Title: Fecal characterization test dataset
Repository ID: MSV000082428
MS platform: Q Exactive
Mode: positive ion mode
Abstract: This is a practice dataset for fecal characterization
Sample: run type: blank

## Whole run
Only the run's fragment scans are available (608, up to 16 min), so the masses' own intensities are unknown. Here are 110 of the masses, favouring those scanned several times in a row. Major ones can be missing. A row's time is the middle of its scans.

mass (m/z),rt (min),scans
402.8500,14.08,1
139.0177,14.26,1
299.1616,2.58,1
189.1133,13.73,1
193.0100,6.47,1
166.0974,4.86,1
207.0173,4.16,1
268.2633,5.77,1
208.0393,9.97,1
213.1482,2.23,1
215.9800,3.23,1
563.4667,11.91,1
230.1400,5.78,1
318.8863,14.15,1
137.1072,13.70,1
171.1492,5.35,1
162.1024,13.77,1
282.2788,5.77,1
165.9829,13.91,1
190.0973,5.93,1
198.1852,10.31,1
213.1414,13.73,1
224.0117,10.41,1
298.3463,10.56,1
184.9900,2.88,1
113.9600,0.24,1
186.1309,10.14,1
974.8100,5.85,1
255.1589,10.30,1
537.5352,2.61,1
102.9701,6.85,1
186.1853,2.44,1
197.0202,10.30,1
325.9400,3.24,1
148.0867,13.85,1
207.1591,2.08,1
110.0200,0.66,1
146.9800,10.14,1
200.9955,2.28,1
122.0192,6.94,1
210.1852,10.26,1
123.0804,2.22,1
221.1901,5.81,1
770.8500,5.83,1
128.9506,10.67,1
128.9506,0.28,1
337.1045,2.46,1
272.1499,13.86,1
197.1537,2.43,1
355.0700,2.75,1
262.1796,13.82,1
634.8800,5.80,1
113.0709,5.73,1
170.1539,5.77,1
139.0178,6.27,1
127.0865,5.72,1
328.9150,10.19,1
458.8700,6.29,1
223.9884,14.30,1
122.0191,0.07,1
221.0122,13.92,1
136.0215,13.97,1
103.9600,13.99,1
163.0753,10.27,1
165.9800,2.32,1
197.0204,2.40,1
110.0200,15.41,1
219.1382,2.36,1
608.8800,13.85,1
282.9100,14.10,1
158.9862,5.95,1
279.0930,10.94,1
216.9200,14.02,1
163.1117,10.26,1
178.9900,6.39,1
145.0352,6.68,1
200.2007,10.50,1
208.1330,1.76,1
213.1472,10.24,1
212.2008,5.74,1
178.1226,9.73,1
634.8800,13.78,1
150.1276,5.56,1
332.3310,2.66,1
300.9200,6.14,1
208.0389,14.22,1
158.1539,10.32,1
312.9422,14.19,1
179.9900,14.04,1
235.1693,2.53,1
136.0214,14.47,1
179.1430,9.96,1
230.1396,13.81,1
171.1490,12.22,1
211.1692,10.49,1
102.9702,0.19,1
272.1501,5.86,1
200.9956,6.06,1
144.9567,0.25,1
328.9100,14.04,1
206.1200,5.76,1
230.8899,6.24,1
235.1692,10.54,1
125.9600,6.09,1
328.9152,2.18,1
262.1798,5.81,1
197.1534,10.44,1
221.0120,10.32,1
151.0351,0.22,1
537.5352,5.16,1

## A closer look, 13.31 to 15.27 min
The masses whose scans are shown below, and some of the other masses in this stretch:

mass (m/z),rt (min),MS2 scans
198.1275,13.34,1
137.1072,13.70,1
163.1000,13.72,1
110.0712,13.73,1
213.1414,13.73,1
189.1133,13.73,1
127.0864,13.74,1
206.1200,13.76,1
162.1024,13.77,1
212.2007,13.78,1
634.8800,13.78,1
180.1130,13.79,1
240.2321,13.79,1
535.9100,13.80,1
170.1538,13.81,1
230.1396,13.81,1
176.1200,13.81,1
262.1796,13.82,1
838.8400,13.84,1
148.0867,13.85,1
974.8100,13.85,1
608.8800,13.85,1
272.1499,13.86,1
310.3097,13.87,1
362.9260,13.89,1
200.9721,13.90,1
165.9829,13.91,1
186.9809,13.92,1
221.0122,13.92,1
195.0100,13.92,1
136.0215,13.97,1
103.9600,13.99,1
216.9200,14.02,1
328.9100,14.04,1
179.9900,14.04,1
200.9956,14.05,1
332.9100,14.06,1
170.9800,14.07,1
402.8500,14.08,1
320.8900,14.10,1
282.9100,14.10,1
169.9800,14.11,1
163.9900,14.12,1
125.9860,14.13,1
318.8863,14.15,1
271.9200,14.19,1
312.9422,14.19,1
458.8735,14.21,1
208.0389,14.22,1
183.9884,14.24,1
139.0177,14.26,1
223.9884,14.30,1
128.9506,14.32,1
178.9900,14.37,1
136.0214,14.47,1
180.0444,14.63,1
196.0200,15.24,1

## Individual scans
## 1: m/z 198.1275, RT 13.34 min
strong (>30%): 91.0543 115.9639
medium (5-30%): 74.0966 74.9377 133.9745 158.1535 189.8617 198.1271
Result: Ion formula C14H16N+; adduct and structure open. Likely class: Benzene and substituted derivatives.
Annotated peaks: 198.1271 precursor; 91.0543 C7H7+

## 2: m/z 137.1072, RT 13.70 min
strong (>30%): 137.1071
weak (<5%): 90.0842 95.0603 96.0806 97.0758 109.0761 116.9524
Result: Ion formula C8H13N2+; adduct and structure open.
Annotated peaks: 137.1071 precursor; 109.0761 C6H9N2+; 97.0758 C5H9N2+; 96.0806 C6H10N+; 95.0603 C5H7N2+

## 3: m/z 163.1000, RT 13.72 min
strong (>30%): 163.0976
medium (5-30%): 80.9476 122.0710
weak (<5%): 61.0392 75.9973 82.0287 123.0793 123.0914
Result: Ion formula C8H11N4+; adduct and structure open.
Annotated peaks: 163.0976 precursor; 123.0914 C7H11N2+; 123.0793 C6H9N3+•; 122.0710 C6H8N3+

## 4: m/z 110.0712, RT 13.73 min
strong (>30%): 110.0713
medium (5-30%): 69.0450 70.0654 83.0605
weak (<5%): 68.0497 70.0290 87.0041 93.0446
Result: Ion formula C5H8N3+; adduct and structure open.
Annotated peaks: 110.0713 precursor; 93.0446 C5H5N2+; 83.0605 C4H7N2+; 70.0654 C4H8N+; 69.0450 C3H5N2+; 68.0497 C4H6N+

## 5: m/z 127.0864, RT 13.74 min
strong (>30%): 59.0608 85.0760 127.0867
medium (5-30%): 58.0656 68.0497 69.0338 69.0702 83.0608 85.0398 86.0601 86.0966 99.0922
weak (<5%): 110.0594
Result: Ion formula C6H11N2O+; adduct and structure open.
Annotated peaks: 127.0867 precursor; 110.0594 C6H8NO+; 99.0922 C5H11N2+; 86.0601 C4H8NO+; 85.0760 C4H9N2+; 85.0398 C3H5N2O+; 83.0608 C4H7N2+; 69.0702 C5H9+; 69.0338 C4H5O+; 68.0497 C4H6N+; 59.0608 C2H7N2+; 58.0656 C3H8N+

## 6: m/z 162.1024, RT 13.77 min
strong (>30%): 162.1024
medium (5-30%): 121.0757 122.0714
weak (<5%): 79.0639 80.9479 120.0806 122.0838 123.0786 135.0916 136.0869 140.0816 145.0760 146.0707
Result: Ion formula C9H12N3+; adduct and structure open.
Annotated peaks: 162.1024 precursor; 146.0707 C8H8N3+; 145.0760 C9H9N2+; 136.0869 C7H10N3+; 135.0916 C8H11N2+; 122.0838 C7H10N2+•; 122.0714 C6H8N3+; 121.0757 C7H9N2+; 120.0806 C8H10N+

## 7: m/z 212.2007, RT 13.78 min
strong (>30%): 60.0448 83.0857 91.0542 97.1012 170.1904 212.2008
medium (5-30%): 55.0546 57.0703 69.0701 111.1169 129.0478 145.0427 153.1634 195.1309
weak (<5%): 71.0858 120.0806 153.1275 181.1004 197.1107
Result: Ion formula C13H26NO+; adduct and structure open.
Annotated peaks: 212.2008 precursor; 170.1904 C11H24N+; 153.1634 C11H21+; 153.1275 C10H17O+; 111.1169 C8H15+; 97.1012 C7H13+; 91.0542 C7H7+; 83.0857 C6H11+; 71.0858 C5H11+; 69.0701 C5H9+; 60.0448 C2H6NO+; 57.0703 C4H9+; 55.0546 C4H7+

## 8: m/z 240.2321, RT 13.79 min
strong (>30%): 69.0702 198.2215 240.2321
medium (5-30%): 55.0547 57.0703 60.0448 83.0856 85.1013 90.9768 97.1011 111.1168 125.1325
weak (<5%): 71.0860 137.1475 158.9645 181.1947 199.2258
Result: Ion formula C15H30NO+; adduct and structure open.
Annotated peaks: 240.2321 precursor; 198.2215 C13H28N+; 181.1947 C13H25+; 125.1325 C9H17+; 111.1168 C8H15+; 97.1011 C7H13+; 85.1013 C6H13+; 83.0856 C6H11+; 71.0860 C5H11+; 69.0702 C5H9+; 60.0448 C2H6NO+; 57.0703 C4H9+; 55.0547 C4H7+

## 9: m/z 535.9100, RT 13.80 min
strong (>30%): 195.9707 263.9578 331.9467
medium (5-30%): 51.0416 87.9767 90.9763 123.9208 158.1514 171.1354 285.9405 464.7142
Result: Likely inorganic or metal-containing ion.

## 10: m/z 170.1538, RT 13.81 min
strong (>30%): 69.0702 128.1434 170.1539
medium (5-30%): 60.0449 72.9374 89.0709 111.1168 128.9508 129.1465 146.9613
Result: Ion formula C10H20NO+; adduct and structure open.
Annotated peaks: 170.1539 precursor; 128.1434 C8H18N+; 111.1168 C8H15+; 69.0702 C5H9+; 60.0449 C2H6NO+

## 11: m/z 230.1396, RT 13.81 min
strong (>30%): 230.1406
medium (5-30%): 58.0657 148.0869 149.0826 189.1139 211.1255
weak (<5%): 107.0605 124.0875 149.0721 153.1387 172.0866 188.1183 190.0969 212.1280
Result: Ion formula C12H16N5+; adduct and structure open. Likely class: Diazines.
Annotated peaks: 230.1406 precursor; 189.1139 C10H13N4+; 188.1183 C11H14N3+; 172.0866 C10H10N3+; 149.0826 C7H9N4+; 148.0869 C8H10N3+; 124.0875 C6H10N3+; 107.0605 C6H7N2+; 58.0657 C3H8N+

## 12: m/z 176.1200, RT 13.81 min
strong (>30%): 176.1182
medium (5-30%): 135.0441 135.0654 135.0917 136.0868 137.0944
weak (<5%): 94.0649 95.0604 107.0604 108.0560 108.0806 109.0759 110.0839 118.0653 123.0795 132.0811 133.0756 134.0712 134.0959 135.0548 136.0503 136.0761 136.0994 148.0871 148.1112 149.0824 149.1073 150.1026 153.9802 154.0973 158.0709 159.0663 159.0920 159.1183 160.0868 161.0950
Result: Ion formula C10H14N3+; adduct and structure open.
Annotated peaks: 176.1182 precursor; 161.0950 C9H11N3+•; 160.0868 C9H10N3+; 159.0920 C10H11N2+; 150.1026 C8H12N3+; 149.1073 C9H13N2+; 148.0871 C8H10N3+; 137.0944 C7H11N3+•; 136.0994 C8H12N2+•; 136.0868 C7H10N3+; 135.0917 C8H11N2+; 134.0959 C9H12N+; 134.0712 C7H8N3+; 133.0756 C8H9N2+; 132.0811 C9H10N+; 118.0653 C8H8N+; 109.0759 C6H9N2+; 108.0806 C7H10N+; 108.0560 C5H6N3+; 107.0604 C6H7N2+; 95.0604 C5H7N2+; 94.0649 C6H8N+

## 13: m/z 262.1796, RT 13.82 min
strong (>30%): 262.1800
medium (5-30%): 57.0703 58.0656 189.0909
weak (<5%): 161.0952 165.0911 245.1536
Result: Ion formula C16H24NO2+; adduct and structure open.
Annotated peaks: 262.1800 precursor; 245.1536 C16H21O2+; 189.0909 C12H13O2+; 165.0911 C10H13O2+; 161.0952 C11H13O+; 58.0656 C3H8N+; 57.0703 C4H9+

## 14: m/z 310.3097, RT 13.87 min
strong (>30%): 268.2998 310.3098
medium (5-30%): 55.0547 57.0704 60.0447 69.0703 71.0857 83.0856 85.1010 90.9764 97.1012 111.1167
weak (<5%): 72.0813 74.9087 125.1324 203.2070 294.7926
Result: Ion formula C20H40NO+; adduct and structure open.
Annotated peaks: 310.3098 precursor; 268.2998 C18H38N+; 125.1324 C9H17+; 111.1167 C8H15+; 97.1012 C7H13+; 85.1010 C6H13+; 83.0856 C6H11+; 72.0813 C4H10N+; 71.0857 C5H11+; 69.0703 C5H9+; 60.0447 C2H6NO+; 57.0704 C4H9+; 55.0547 C4H7+

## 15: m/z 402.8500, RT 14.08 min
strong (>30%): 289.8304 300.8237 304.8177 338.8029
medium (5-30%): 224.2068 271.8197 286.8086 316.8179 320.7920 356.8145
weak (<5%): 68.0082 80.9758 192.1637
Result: Likely inorganic or metal-containing ion.

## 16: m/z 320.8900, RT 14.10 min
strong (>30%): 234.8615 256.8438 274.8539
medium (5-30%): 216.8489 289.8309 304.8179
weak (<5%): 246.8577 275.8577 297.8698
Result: Likely inorganic or metal-containing ion.

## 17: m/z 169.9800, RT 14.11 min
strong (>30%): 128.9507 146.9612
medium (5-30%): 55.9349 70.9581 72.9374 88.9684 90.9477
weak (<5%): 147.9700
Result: Likely inorganic or metal-containing ion.

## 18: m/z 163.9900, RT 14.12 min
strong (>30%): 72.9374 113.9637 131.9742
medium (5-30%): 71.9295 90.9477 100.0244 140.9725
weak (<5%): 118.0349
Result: Likely inorganic or metal-containing ion.

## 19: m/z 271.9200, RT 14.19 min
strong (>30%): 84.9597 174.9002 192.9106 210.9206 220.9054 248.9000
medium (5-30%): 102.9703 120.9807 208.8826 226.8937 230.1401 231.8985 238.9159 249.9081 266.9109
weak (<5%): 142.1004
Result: Likely inorganic or metal-containing ion.

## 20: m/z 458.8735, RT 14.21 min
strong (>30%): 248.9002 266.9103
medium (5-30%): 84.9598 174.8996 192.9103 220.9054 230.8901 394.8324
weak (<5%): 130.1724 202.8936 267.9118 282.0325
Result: Likely inorganic or metal-containing ion.

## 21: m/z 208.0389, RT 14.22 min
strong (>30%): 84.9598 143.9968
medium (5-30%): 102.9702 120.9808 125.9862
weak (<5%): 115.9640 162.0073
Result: Likely calcium adduct ion: CaC7H10N3O2+.

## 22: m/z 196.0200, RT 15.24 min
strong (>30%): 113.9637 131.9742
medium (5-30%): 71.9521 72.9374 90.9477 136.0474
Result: Likely inorganic or metal-containing ion.

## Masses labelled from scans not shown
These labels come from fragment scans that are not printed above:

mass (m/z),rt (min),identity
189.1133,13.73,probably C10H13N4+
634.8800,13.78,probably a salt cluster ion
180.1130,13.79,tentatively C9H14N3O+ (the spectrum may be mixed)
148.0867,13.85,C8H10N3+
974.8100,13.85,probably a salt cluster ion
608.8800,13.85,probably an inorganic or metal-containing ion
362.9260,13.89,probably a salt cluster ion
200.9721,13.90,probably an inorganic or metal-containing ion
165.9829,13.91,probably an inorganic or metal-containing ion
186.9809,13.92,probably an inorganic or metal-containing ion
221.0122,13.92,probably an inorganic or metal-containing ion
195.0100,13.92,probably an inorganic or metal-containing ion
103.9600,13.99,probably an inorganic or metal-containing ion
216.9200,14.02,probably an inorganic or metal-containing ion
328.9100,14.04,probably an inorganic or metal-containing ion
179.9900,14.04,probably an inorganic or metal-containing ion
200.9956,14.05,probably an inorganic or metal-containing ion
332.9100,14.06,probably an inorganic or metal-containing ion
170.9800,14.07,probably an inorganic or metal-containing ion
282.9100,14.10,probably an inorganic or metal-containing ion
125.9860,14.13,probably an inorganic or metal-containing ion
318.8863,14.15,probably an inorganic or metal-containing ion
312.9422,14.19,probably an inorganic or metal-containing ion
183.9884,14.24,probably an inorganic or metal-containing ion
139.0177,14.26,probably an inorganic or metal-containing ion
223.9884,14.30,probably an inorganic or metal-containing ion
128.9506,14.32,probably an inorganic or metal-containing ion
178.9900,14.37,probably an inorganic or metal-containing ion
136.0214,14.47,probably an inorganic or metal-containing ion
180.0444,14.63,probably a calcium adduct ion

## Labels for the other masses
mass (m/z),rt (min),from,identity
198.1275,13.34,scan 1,C14H16N+
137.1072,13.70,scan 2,C8H13N2+
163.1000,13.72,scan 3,C8H11N4+
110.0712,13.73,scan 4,C5H8N3+
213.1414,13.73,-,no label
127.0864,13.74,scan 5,C6H11N2O+
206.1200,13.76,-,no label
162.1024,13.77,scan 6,C9H12N3+
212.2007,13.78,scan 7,C13H26NO+
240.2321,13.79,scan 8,C15H30NO+
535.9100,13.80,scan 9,probably an inorganic or metal-containing ion
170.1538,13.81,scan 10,C10H20NO+
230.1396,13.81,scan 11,C12H16N5+
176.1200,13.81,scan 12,C10H14N3+
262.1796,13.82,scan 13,C16H24NO2+
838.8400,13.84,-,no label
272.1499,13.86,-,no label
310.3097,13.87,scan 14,C20H40NO+
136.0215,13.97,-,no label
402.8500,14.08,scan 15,probably an inorganic or metal-containing ion
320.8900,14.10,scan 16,probably an inorganic or metal-containing ion
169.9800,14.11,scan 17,probably an inorganic or metal-containing ion
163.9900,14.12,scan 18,probably an inorganic or metal-containing ion
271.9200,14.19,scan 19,probably an inorganic or metal-containing ion
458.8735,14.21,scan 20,probably an inorganic or metal-containing ion
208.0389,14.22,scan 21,probably a calcium adduct ion
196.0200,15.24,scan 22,probably an inorganic or metal-containing ion